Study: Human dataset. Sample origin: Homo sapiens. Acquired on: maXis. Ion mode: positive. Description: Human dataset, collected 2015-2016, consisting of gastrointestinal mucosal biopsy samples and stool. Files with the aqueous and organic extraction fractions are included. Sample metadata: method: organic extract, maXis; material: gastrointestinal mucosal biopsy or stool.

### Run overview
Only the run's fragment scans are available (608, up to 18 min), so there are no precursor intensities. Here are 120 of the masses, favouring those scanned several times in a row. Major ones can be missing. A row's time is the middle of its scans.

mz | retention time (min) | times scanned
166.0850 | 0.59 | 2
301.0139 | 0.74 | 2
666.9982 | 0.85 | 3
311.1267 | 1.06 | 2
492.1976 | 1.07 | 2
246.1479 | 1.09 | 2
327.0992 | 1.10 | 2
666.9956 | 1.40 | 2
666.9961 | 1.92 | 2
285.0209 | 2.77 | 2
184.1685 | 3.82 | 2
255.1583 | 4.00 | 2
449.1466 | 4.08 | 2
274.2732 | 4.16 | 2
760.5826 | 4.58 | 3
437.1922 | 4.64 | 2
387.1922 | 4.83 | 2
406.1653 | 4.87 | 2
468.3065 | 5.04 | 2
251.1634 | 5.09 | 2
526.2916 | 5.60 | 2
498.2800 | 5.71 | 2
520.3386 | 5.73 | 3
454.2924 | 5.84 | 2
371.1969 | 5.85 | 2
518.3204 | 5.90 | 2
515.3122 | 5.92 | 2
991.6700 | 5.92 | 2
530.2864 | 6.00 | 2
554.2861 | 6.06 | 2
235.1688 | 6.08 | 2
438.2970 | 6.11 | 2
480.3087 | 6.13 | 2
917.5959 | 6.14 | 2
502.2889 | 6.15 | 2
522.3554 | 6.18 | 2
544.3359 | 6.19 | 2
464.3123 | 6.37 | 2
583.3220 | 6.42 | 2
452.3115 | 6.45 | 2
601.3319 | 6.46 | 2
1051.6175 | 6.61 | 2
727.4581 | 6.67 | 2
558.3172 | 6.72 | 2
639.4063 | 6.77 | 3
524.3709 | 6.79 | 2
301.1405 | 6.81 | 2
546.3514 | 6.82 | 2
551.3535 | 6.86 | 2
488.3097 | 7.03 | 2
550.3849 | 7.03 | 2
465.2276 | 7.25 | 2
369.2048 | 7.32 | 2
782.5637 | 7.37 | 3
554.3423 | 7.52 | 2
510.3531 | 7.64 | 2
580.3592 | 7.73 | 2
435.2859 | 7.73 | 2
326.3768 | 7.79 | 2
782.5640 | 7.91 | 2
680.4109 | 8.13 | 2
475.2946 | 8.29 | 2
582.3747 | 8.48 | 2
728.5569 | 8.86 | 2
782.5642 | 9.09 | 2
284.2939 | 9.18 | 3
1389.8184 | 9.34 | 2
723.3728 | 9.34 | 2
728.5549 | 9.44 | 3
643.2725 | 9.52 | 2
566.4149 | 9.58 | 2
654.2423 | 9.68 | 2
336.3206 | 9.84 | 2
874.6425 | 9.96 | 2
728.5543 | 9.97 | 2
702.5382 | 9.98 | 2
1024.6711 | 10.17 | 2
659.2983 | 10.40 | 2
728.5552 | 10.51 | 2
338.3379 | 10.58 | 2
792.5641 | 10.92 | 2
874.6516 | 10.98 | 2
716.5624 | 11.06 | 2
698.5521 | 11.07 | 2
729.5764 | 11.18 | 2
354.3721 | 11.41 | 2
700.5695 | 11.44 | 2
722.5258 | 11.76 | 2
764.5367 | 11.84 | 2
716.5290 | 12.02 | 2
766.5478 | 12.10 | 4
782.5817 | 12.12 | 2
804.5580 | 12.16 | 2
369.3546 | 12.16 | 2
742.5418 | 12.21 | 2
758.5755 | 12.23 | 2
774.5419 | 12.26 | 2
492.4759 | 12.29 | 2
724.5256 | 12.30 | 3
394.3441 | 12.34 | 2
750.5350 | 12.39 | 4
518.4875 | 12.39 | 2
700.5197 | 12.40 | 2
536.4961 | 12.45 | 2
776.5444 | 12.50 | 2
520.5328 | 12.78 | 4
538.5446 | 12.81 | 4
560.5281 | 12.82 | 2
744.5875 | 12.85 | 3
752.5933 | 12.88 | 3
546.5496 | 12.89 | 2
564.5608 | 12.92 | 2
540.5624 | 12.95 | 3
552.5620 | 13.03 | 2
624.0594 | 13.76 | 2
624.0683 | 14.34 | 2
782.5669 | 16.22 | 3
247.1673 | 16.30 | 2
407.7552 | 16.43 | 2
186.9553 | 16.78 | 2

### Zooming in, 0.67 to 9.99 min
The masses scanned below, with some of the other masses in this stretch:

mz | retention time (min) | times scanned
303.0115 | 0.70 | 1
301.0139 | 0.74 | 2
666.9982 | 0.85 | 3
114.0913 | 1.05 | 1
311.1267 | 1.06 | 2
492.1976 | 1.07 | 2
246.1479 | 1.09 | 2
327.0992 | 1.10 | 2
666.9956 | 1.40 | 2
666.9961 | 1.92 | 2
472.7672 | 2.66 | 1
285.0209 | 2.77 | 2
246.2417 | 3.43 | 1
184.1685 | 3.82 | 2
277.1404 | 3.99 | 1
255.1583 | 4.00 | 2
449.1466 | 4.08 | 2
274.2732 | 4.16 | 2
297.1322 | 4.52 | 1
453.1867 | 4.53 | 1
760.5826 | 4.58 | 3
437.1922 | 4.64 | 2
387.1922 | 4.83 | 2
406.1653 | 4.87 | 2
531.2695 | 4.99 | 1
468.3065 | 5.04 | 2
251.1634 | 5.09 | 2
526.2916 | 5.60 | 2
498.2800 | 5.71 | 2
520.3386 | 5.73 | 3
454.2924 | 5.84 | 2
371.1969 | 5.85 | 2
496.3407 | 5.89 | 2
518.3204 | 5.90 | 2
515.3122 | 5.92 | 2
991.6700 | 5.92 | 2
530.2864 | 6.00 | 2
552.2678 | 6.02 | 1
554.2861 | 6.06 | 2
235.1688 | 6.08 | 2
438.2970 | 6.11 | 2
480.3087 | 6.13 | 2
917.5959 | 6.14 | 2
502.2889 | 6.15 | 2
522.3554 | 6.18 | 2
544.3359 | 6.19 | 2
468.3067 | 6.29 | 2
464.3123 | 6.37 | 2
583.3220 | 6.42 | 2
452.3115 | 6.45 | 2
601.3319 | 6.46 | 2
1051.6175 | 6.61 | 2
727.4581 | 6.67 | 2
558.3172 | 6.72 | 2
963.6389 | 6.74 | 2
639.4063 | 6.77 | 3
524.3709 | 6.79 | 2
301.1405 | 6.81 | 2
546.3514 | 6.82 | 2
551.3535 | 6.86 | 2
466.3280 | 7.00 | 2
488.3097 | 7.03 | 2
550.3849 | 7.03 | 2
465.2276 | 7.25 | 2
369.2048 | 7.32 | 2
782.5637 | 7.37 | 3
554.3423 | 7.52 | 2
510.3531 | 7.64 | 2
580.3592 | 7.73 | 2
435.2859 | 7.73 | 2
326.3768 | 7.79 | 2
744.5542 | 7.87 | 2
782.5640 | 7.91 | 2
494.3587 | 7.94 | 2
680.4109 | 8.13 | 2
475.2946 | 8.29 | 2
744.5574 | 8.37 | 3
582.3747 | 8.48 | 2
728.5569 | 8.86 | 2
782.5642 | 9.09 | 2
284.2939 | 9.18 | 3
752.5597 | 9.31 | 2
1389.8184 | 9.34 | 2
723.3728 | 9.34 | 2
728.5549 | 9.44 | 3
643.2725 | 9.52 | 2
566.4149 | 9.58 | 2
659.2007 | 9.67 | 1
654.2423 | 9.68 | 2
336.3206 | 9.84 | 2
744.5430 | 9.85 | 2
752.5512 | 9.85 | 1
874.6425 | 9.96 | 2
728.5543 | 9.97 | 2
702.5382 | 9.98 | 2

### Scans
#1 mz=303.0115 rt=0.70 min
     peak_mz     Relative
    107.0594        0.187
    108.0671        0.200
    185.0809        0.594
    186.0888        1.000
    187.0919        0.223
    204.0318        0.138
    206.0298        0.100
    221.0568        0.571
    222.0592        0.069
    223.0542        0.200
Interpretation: Losses from the precursor: SO3 to 223.0542. Formula candidates: C12H13Cl2N2OS+, score 0.47. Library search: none.

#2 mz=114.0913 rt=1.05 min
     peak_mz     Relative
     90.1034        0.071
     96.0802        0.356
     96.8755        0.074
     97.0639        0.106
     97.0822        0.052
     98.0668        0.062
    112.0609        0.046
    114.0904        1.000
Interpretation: Likely formula C6H11NO ([M+H]+, ion C6H12NO+). A better scan would help confirm this. Confidence 0.78.
Fragment ions:
- 96.0802 C6H10N+ loss of H2O
- 97.0639 C6H9O+ loss of NH3
- 114.0904 C6H12NO+ precursor
Structure candidates for C6H11NO [M+H]+, most likely first:
- 1-methyl-3-methylidenepyrrolidin-2-ol, C=C1CCN(C)C1O, p=10%
- 3-methylidenepiperidin-2-ol, C=C1CCCNC1O, p=5%
- 1-azabicyclo[2.2.1]heptan-7-ol, OC1C2CCN1CC2, p=3%
- other, p=82%

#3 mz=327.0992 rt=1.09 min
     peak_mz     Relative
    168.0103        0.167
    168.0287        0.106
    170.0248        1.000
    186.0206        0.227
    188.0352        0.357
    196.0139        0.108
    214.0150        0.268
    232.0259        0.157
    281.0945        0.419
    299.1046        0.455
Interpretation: Losses from the precursor: CO to 299.1046, CH2O2 to 281.0945. Formula candidates: C14H19N2O5S+, score 0.55. If right, neutral C14H18N2O5S, [M+H]+. Under C14H19N2O5S+: fragments: 299.1046 C13H19N2O4S+, 281.0945 C13H17N2O3S+, 232.0259 C8H10NO5S+, 214.0150 C8H8NO4S+, 188.0352 C7H10NO3S+, 186.0206 C7H8NO3S+, 170.0248 C7H8NO2S+, 168.0287 C7H6NO4+, 168.0103 C7H6NO2S+. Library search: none.

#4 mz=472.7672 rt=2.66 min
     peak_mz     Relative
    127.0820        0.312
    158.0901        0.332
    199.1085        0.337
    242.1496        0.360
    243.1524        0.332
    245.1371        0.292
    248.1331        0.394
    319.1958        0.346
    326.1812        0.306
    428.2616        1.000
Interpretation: No formula scored well. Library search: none.

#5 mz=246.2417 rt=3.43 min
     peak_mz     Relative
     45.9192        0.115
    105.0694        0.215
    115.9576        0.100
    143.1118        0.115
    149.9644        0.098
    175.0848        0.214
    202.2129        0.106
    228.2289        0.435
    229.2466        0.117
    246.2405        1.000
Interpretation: Ion formula probably C14H32NO2+.

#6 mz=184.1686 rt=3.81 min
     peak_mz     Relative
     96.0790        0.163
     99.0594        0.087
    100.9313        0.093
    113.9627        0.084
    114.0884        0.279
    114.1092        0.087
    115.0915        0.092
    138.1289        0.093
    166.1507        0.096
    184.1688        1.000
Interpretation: Ion formula C11H22NO+; adduct and structure open. A better scan would help confirm this.

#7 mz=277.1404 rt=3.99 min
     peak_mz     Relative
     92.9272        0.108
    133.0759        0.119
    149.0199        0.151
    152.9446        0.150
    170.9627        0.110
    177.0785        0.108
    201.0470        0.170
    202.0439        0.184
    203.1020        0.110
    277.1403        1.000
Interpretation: Ion formula C14H22NaO4+; adduct and structure open. This ion alone may not settle the call. Much of the strong signal is not assigned to this ion.

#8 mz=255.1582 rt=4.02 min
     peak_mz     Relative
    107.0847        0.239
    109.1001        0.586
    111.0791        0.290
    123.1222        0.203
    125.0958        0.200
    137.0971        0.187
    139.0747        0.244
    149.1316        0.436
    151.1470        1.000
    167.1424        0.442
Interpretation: Ion formula probably C14H23O4+. Confidence 0.55.
Fragment ions:
- 107.0847 C8H11+ loss of C6H12O4
- 109.1001 C8H13+ loss of C6H10O4
- 111.0791 C7H11O+ loss of C7H12O3
- 125.0958 C8H13O+ loss of C6H10O3
- 139.0747 C8H11O2+ loss of C6H12O2
- 149.1316 C11H17+ loss of C3H6O4
- 151.1470 C11H19+ loss of C3H4O4
- 167.1424 C11H19O+ loss of C3H4O3

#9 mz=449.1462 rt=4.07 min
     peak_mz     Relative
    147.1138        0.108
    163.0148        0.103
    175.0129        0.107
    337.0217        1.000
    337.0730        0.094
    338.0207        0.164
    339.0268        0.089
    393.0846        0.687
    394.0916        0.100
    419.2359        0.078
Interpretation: Ion formula probably C19H31O8P2+. A better scan would help confirm this. Confidence 0.71.
Fragment ions:
- 163.0148 C5H8O4P+
- 175.0129 C6H8O4P+
- 337.0217 C11H15O8P2+ loss of C8H16
- 337.0730 C16H19O4P2+
- 393.0846 C15H23O8P2+ loss of C4H8
Structure candidates for C19H30O8P2 [M+H]+, most likely first:
- CC(C)(C)c1ccc(OP2(=O)OCC3(COP(=O)(O)OC3)CO2)c(C(C)(C)C)c1, p=32%
- other, p=68%

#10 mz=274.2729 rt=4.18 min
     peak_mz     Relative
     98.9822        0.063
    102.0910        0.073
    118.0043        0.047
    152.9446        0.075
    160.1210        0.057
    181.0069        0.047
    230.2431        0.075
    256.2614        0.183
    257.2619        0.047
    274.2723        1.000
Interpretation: Ion formula probably C16H36NO2+.

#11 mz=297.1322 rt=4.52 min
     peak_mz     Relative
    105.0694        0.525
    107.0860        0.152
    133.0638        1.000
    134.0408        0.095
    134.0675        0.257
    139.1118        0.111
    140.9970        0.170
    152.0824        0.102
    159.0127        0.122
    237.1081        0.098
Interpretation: Ion formula probably C15H21O6+. Confidence 0.58.
Fragment ions:
- 105.0694 C8H9+ loss of C7H12O6
- 107.0860 C8H11+ loss of C7H10O6
- 133.0638 C9H9O+ loss of C6H12O5
- 139.1118 C9H15O+ loss of C6H6O5
- 237.1081 C13H17O4+ loss of C2H4O2

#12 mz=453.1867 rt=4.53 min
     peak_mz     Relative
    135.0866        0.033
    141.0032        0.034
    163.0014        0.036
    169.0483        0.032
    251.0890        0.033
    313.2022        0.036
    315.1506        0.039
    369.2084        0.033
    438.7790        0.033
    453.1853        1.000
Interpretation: Ion formula probably C24H30NaO7+. A better scan would help confirm this.

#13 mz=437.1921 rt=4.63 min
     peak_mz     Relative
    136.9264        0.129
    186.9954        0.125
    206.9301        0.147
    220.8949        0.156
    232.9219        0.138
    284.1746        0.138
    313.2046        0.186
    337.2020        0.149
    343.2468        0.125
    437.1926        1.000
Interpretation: Ion formula probably C24H30NaO6+. A better scan would help confirm this. Much of the strong signal is not assigned to this ion.

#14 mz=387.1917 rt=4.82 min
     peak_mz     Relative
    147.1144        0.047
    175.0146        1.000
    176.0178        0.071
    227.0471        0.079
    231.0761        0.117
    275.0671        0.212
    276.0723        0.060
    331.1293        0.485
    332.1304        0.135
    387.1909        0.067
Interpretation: Ion formula probably C19H32O6P+. Confidence 0.66.
Fragment ions:
- 147.1144 C11H15+
- 175.0146 C6H8O4P+
- 227.0471 C10H12O4P+ loss of C9H20O2
- 231.0761 C10H16O4P+ loss of C9H16O2
- 275.0671 C11H16O6P+ loss of C8H16
- 331.1293 C15H24O6P+ loss of C4H8
- 387.1909 C19H32O6P+ precursor
Structure candidates for C19H31O6P [M+H]+, most likely first:
- CC(C)(C)c1ccc(OP2(=O)OCC(CO)(CO)CO2)c(C(C)(C)C)c1 (in silico), p=18%
- other, p=82%

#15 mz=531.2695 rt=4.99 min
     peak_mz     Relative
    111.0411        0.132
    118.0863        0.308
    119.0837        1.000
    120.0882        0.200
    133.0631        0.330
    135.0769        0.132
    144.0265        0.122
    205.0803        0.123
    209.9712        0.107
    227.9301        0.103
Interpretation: By mass alone: 118.0863 C5H12NO2+. No formula scored well. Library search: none.

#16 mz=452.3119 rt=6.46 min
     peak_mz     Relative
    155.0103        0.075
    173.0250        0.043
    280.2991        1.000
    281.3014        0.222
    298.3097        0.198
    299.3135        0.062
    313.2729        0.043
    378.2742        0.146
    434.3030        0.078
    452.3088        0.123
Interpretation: Probably LPE O-17:1, C22H46NO6P, as [M+H]+. Confidence 0.86.
Fragment ions:
- 280.2991 C19H38N+ loss of C3H9O6P
- 298.3097 C19H40NO+ loss of C3H7O5P
- 313.2729 C19H37O3+ loss of C3H10NO3P
- 378.2742 C19H41NO4P+ loss of C3H6O2
- 434.3030 C22H45NO5P+ loss of H2O
- 452.3088 C22H47NO6P+ precursor

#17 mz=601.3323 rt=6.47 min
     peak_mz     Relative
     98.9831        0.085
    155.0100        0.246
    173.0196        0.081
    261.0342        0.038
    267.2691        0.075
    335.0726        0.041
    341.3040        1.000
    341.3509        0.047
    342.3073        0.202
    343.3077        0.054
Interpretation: Tentatively the lipid LPI 18:0 (C27H53O12P, [M+H]+). Confidence 0.63.
Fragment ions:
- 98.9831 H4O4P+
- 173.0196 C3H10O6P+
- 267.2691 C18H35O+
- 335.0726 C9H20O11P+
- 341.3040 C21H41O3+

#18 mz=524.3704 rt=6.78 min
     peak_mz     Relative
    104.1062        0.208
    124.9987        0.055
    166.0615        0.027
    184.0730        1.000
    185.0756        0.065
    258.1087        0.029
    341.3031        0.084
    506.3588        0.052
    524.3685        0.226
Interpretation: Fragments are those of a lysophosphatidylcholine. Mass fits LPC 18:0, C26H54NO7P, as [M+H]+.
Fragment ions:
- 104.1062 C5H14NO+
- 124.9987 C2H6O4P+
- 341.3031 C21H41O3+ loss of C5H14NO4P
- 506.3588 C26H53NO6P+ loss of H2O
- 524.3685 C26H55NO7P+ precursor

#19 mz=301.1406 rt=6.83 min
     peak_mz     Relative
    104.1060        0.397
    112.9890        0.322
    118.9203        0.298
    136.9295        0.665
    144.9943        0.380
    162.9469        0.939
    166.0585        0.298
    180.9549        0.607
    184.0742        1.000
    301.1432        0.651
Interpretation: By mass alone: 104.1060 C5H14NO+. Commonly read as 104.1060 (choline), though other structures fit. No formula scored well. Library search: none.

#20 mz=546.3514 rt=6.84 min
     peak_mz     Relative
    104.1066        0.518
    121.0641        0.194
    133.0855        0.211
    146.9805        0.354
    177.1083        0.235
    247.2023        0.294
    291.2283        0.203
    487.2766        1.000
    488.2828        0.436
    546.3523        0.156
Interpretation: Appears at about the same time as scan 18, and the two masses fit one molecule, C26H54NO7P, as [M+H]+ there and [M+Na]+ here. Probably LPC 18:0, C26H54NO7P, as [M+Na]+. Confidence 0.89.
Fragment ions:
- 104.1066 C5H14NO+
- 121.0641 C8H9O+
- 146.9805 C2H5NaO4P+
- 487.2766 C23H45NaO7P+ loss of C3H9N
- 546.3523 C26H54NNaO7P+ precursor

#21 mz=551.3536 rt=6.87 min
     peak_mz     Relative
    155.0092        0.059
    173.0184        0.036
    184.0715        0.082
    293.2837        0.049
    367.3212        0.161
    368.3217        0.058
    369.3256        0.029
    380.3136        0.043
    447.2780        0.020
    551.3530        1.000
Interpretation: No formula scored well. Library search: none.

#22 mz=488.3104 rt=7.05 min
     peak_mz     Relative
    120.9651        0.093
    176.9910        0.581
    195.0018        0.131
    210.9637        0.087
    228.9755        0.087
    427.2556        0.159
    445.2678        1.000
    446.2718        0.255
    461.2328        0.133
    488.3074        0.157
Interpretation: Tentatively the lipid LPE O-18:1 (C23H48NO6P, [M+Na]+). Confidence 0.59.
Fragment ions:
- 176.9910 C3H7NaO5P+
- 195.0018 C3H9NaO6P+
- 427.2556 C21H41NaO5P+ loss of C2H7NO
- 445.2678 C21H43NaO6P+ loss of C2H5N
- 488.3074 C23H48NNaO6P+ precursor

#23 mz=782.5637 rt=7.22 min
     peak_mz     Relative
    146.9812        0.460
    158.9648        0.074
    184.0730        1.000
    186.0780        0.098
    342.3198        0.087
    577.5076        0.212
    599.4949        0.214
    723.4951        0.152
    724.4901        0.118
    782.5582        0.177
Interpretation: Ion formula probably C44H81NO8P+. Confidence 0.70. Likely class: Glycerophospholipids.
Fragment ions:
- 723.4951 C41H72O8P+ loss of C3H9N
- 724.4901 C40H71NO8P+ loss of C4H10
- 782.5582 C44H81NO8P+ precursor

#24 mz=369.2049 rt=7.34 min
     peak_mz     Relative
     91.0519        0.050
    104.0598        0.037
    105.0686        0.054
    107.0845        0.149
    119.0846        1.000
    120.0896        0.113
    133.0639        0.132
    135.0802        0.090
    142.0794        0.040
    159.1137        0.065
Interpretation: Ion formula probably C23H29O4+. A better scan would help confirm this. Confidence 0.89.
Fragment ions:
- 91.0519 C7H7+
- 105.0686 C8H9+
- 107.0845 C8H11+
- 119.0846 C9H11+
- 133.0639 C9H9O+
- 135.0802 C9H11O+

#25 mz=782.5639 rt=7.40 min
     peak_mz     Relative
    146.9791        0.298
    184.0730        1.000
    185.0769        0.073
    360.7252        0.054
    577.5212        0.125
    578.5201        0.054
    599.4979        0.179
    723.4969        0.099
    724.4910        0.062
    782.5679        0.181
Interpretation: Ion formula probably C42H82NNaO8P+. Confidence 0.66. Likely class: Glycerophospholipids.
Fragment ions:
- 577.5212 C37H69O4+
- 724.4910 C38H72NNaO8P+ loss of C4H10
- 782.5679 C42H82NNaO8P+ precursor

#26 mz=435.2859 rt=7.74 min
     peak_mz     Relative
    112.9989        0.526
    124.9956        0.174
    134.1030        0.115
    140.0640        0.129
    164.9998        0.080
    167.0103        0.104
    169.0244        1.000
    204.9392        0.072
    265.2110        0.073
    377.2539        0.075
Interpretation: Ion formula probably C22H44O6P+. A better scan would help confirm this. Confidence 0.69.
Fragment ions:
- 112.9989 CH6O4P+
- 169.0244 C4H10O5P+

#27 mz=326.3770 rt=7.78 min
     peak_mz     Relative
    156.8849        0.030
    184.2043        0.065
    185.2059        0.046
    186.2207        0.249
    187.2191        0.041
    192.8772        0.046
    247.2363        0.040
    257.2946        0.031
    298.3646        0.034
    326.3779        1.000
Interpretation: Tentatively Didecyl-dimethylammonium, CCCCCCCCCC[N+](C)(C)CCCCCCCCCC or a related isomer (C22H48N, [M]+).

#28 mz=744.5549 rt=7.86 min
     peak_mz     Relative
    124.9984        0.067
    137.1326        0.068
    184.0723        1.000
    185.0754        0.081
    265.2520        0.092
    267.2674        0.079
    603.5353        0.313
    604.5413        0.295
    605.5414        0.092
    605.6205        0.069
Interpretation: Ion formula probably C41H79NO8P+. Confidence 0.88. Likely class: Glycerophospholipids.
Fragment ions:
- 124.9984 C2H6O4P+
- 137.1326 C10H17+
- 265.2520 C18H33O+
- 267.2674 C18H35O+
- 603.5353 C39H71O4+ loss of C2H8NO4P

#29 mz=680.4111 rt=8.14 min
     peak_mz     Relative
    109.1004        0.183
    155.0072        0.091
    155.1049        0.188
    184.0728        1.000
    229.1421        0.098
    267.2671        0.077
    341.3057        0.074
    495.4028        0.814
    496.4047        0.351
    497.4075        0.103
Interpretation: Tentatively the lipid PS 27:1;O (C33H62NO11P, [M+H]+). Confidence 0.64.
Fragment ions:
- 109.1004 C8H13+
- 155.1049 C9H15O2+
- 229.1421 C12H21O4+
- 267.2671 C18H35O+
- 495.4028 C30H55O5+ loss of C3H8NO6P

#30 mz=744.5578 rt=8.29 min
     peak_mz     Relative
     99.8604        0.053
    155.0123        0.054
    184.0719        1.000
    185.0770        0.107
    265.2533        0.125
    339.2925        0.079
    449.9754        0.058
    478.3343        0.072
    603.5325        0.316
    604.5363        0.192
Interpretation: Ion formula probably C41H79NO8P+. Confidence 0.76. Likely class: Glycerophospholipids.
Fragment ions:
- 265.2533 C18H33O+
- 603.5325 C39H71O4+ loss of C2H8NO4P
- 604.5363 C35H75NO4P+ loss of C6H4O4

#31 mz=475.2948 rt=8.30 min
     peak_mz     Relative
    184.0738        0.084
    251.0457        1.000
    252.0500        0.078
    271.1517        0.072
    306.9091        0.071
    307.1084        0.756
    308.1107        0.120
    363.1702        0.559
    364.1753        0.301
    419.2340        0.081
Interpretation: Likely formula C28H43O4P ([M+H]+, ion C28H44O4P+). Confidence 0.84. Likely class: Organic phosphoric acids and derivatives.
Fragment ions:
- 307.1084 C16H20O4P+ loss of C12H24
- 363.1702 C20H28O4P+ loss of C8H16
- 419.2340 C24H36O4P+ loss of C4H8
Structure candidates for C28H43O4P [M+H]+, most likely first:
- bis(2,4-ditert-butylphenyl) hydrogen phosphate, CC(C)(C)c1ccc(OP(=O)(O)Oc2ccc(C(C)(C)C)cc2C(C)(C)C)c(C(C)(C)C)c1, p=38%
- other, p=62%

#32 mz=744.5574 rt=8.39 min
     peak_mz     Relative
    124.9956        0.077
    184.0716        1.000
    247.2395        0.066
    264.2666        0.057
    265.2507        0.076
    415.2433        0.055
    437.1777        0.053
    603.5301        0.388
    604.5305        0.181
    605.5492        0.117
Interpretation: Likely formula C41H78NO8P ([M+H]+, ion C41H79NO8P+). Confidence 0.76. Likely class: Glycerophospholipids.
Fragment ions:
- 247.2395 C18H31+
- 264.2666 C18H34N+
- 265.2507 C18H33O+
- 415.2433 C18H40O8P+
- 603.5301 C39H71O4+ loss of C2H8NO4P
- 605.5492 C39H73O4+ loss of C2H6NO4P

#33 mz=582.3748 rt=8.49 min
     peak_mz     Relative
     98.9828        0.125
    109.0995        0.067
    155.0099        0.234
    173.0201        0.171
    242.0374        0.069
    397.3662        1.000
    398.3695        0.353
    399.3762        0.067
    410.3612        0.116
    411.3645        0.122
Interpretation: Tentatively the lipid LPS 22:0 (C28H56NO9P, [M+H]+). Confidence 0.65.
Fragment ions:
- 98.9828 H4O4P+
- 109.0995 C8H13+
- 155.0099 C3H8O5P+
- 173.0201 C3H10O6P+
- 397.3662 C25H49O3+ loss of C3H8NO6P
- 410.3612 C25H48NO3+ loss of C3H9O6P

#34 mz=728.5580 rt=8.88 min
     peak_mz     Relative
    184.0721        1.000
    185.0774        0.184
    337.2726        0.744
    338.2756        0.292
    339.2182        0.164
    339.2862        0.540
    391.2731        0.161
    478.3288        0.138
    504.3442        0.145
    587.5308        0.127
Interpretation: Ion formula probably C41H79NO7P+. Confidence 0.76. Likely class: Glycerophospholipids.
Fragment ions:
- 337.2726 C21H37O3+
- 339.2862 C21H39O3+
- 478.3288 C24H49NO6P+
- 504.3442 C26H51NO6P+

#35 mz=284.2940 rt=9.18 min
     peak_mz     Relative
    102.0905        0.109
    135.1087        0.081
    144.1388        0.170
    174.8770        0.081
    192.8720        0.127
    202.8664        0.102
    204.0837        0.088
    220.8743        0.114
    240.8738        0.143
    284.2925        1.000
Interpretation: Ion formula probably C18H38NO+.

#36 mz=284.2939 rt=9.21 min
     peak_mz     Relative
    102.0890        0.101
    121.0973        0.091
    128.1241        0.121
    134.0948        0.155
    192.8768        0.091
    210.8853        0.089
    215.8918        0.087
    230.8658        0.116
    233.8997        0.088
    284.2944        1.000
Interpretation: Ion formula probably C18H38NO+.

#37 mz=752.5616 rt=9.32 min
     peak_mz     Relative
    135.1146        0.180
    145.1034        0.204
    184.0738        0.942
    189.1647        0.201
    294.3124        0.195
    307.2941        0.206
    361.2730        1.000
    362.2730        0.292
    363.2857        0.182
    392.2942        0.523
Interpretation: Ion formula probably C43H79NO7P+. Confidence 0.76. Likely class: Glycerophospholipids.
Fragment ions:
- 135.1146 C10H15+
- 294.3124 C20H40N+
- 307.2941 C21H39O+
- 361.2730 C23H37O3+
- 363.2857 C23H39O3+

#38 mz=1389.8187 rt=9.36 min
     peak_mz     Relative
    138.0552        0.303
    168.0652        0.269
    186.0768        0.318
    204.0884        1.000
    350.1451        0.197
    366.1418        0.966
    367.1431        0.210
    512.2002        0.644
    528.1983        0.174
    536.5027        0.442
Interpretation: Tentatively Fuc-GA1 t18:0/16:1, CCCCCCC=CCCCCCCCC(=O)NC(COC1OC(CO)C(OC2OC(CO)C(OC3OC(CO)C(O)C(OC4OC(CO)C(O)C(O)C4OC4OC(C)C(O)C(O)C4O)C3NC(C)=O)C(O)C2O)C(O)C1O)C(O)C(O)CCCCCCCCCCCCCC or a related isomer (C66H120N2O28, [M+H]+). Confidence 0.51. Likely class: Sphingolipids.
Fragment ions:
- 138.0552 C7H8NO2+
- 168.0652 C8H10NO3+
Structure candidates for C66H120N2O28 [M+H]+, most likely first:
- Fuc-GA1 t18:0/16:1, CCCCCCC=CCCCCCCCC(=O)NC(COC1OC(CO)C(OC2OC(CO)C(OC3OC(CO)C(O)C(OC4OC(CO)C(O)C(O)C4OC4OC(C)C(O)C(O)C4O)C3NC(C)=O)C(O)C2O)C(O)C1O)C(O)C(O)CCCCCCCCCCCCCC, p=12%
- other, p=88%

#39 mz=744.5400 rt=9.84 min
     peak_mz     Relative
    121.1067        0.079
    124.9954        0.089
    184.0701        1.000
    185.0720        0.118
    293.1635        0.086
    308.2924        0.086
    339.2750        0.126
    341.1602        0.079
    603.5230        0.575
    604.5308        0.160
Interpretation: Losses from the precursor: C2H8NO4P to 603.5230. No formula scored well. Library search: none.

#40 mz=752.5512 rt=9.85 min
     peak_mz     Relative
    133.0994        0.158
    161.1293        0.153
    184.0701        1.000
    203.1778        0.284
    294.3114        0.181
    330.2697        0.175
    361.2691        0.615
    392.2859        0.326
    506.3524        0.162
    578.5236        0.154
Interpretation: Ion formula probably C43H79NO7P+. Confidence 0.59.
Fragment ions:
- 133.0994 C10H13+
- 203.1778 C15H23+
- 294.3114 C20H40N+
- 361.2691 C23H37O3+
- 392.2859 C20H43NO4P+
- 506.3524 C26H53NO6P+

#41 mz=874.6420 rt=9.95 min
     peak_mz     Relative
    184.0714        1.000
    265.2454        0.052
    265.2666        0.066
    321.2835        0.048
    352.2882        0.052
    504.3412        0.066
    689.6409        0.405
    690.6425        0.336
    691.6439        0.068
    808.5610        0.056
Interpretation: Probably PS 42:1, C48H92NO10P, as [M+H]+. A better scan would help confirm this. Confidence 0.72.
Fragment ions:
- 504.3412 C26H51NO6P+
- 689.6409 C45H85O4+ loss of C3H8NO6P
- 690.6425 C41H89NO4P+ loss of C7H4O6

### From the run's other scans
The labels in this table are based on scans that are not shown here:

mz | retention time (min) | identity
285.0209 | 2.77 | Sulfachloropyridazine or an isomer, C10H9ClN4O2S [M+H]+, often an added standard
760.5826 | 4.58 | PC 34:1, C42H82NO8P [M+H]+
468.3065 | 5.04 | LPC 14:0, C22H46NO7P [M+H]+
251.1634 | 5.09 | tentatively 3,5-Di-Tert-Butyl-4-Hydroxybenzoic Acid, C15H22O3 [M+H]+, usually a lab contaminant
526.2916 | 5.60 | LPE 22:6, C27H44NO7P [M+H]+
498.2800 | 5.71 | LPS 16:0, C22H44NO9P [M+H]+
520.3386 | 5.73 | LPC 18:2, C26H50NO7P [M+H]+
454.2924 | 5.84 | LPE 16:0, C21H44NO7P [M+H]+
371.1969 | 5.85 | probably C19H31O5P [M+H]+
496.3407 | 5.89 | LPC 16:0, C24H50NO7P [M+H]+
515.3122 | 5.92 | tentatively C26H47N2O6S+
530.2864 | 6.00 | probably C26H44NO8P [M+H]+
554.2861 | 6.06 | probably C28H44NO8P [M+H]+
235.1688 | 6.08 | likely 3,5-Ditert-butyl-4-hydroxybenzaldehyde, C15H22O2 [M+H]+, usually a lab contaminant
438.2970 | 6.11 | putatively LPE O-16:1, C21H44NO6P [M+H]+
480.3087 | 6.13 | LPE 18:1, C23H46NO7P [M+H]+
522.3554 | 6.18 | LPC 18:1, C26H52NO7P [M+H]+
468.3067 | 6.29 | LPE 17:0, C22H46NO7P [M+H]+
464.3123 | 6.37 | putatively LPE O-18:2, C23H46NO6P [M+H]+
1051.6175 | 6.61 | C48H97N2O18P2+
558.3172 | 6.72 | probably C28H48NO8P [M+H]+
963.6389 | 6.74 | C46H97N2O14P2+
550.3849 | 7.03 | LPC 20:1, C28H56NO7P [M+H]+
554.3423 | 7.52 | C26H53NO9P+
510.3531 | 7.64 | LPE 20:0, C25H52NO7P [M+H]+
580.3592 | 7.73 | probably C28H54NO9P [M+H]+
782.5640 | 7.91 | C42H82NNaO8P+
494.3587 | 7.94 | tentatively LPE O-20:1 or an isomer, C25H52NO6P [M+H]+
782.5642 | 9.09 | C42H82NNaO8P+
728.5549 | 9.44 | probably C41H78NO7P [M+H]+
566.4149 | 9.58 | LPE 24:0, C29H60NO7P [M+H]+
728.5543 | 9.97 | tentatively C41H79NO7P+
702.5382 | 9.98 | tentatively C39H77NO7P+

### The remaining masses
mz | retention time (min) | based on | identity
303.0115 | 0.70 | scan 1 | unlabelled
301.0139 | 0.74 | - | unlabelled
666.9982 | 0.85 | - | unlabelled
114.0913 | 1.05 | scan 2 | probably C6H11NO [M+H]+
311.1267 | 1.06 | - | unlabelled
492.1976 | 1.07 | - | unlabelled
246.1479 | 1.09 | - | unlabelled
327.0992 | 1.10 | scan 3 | unlabelled
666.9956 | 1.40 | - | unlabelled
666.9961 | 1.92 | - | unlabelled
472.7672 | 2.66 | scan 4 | unlabelled
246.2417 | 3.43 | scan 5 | tentatively C14H32NO2+
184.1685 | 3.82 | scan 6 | probably C11H22NO+
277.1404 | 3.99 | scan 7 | probably C14H22NaO4+ (the spectrum may be mixed)
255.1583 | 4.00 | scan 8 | tentatively C14H23O4+
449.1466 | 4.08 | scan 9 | tentatively C19H31O8P2+
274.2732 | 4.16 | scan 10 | tentatively C16H36NO2+
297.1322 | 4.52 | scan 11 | tentatively C15H21O6+
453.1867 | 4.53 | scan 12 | tentatively C24H30NaO7+
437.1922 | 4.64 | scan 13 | tentatively C24H30NaO6+ (the spectrum may be mixed)
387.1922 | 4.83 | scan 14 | tentatively C19H32O6P+
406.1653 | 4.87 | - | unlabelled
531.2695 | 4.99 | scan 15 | unlabelled
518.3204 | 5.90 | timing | probably [M+Na]+ of the molecule that gives 496.3407 (LPC 16:0)
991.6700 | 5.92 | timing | probably [2M+H]+ of the molecule that gives 496.3407 (LPC 16:0)
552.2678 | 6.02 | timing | probably [M+Na]+ of the molecule that gives 530.2864 (C26H44NO8P)
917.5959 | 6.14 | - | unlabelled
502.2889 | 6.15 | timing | probably [M+Na]+ of the molecule that gives 480.3087 (LPE 18:1)
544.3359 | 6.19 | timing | probably [M+Na]+ of the molecule that gives 522.3554 (LPC 18:1)
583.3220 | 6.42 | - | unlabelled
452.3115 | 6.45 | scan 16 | likely LPE O-17:1, C22H46NO6P [M+H]+
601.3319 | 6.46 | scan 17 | tentatively LPI 18:0, C27H53O12P [M+H]+
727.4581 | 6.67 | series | probably an ethoxylated polymer, in a series with steps of C2H4O
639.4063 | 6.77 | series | probably an ethoxylated polymer, in a series with steps of C2H4O
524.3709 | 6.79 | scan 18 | LPC 18:0, C26H54NO7P [M+H]+
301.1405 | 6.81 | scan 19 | unlabelled
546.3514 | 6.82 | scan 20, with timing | probably [M+Na]+ of the molecule that gives 524.3709 (LPC 18:0)
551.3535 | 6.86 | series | probably an ethoxylated polymer, in a series with steps of C2H4O
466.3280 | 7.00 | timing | probably [M+H]+ of the molecule that gives 488.3097 (tentatively LPE O-18:1)
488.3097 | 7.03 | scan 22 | tentatively LPE O-18:1, C23H48NO6P [M+Na]+
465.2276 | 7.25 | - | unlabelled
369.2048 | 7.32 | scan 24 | tentatively C23H29O4+
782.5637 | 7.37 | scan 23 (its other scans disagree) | tentatively C44H81NO8P+
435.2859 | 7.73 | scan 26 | tentatively C22H44O6P+
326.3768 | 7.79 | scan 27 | tentatively Didecyl-dimethylammonium or an isomer, C22H48N [M]+, usually a lab contaminant
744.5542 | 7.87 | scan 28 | tentatively C41H79NO8P+
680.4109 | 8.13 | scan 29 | tentatively PS 27:1;O, C33H62NO11P [M+H]+
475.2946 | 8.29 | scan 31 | probably C28H43O4P [M+H]+
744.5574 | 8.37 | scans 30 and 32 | probably C41H78NO8P [M+H]+
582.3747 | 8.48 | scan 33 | tentatively LPS 22:0, C28H56NO9P [M+H]+
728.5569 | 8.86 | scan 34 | tentatively C41H79NO7P+
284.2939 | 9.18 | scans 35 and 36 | tentatively C18H38NO+
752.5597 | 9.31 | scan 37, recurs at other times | tentatively C43H79NO7P+ (perhaps background, or a peak's tail)
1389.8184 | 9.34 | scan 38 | tentatively Fuc-GA1 t18:0/16:1 or an isomer, C66H120N2O28 [M+H]+
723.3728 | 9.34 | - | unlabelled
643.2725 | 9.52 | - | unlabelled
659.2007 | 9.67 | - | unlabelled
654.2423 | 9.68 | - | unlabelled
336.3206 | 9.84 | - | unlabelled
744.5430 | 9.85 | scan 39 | unlabelled
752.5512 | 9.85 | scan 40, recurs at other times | tentatively C43H79NO7P+ (perhaps background, or a peak's tail)
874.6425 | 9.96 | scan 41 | likely PS 42:1, C48H92NO10P [M+H]+

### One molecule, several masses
- At 5.89 min, 3 masses probably come from one molecule, LPC 16:0 (C24H50NO7P): 496.3407 [M+H]+, 518.3204 [M+Na]+ and 991.6700 [2M+H]+.
- At 6.00 min, 2 masses probably come from one molecule, C26H44NO8P: 530.2864 [M+H]+ and 552.2678 [M+Na]+.
- At 6.13 min, 2 masses probably come from one molecule, LPE 18:1 (C23H46NO7P): 480.3087 [M+H]+ and 502.2889 [M+Na]+.
- At 6.18 min, 2 masses probably come from one molecule, LPC 18:1 (C26H52NO7P): 522.3554 [M+H]+ and 544.3359 [M+Na]+.
- At 6.79 min, 2 masses probably come from one molecule, LPC 18:0 (C26H54NO7P): 524.3709 [M+H]+ and 546.3514 [M+Na]+.
- At 7.03 min, 2 masses probably come from one molecule, tentatively LPE O-18:1 (C23H48NO6P): 488.3097 [M+Na]+ and 466.3280 [M+H]+.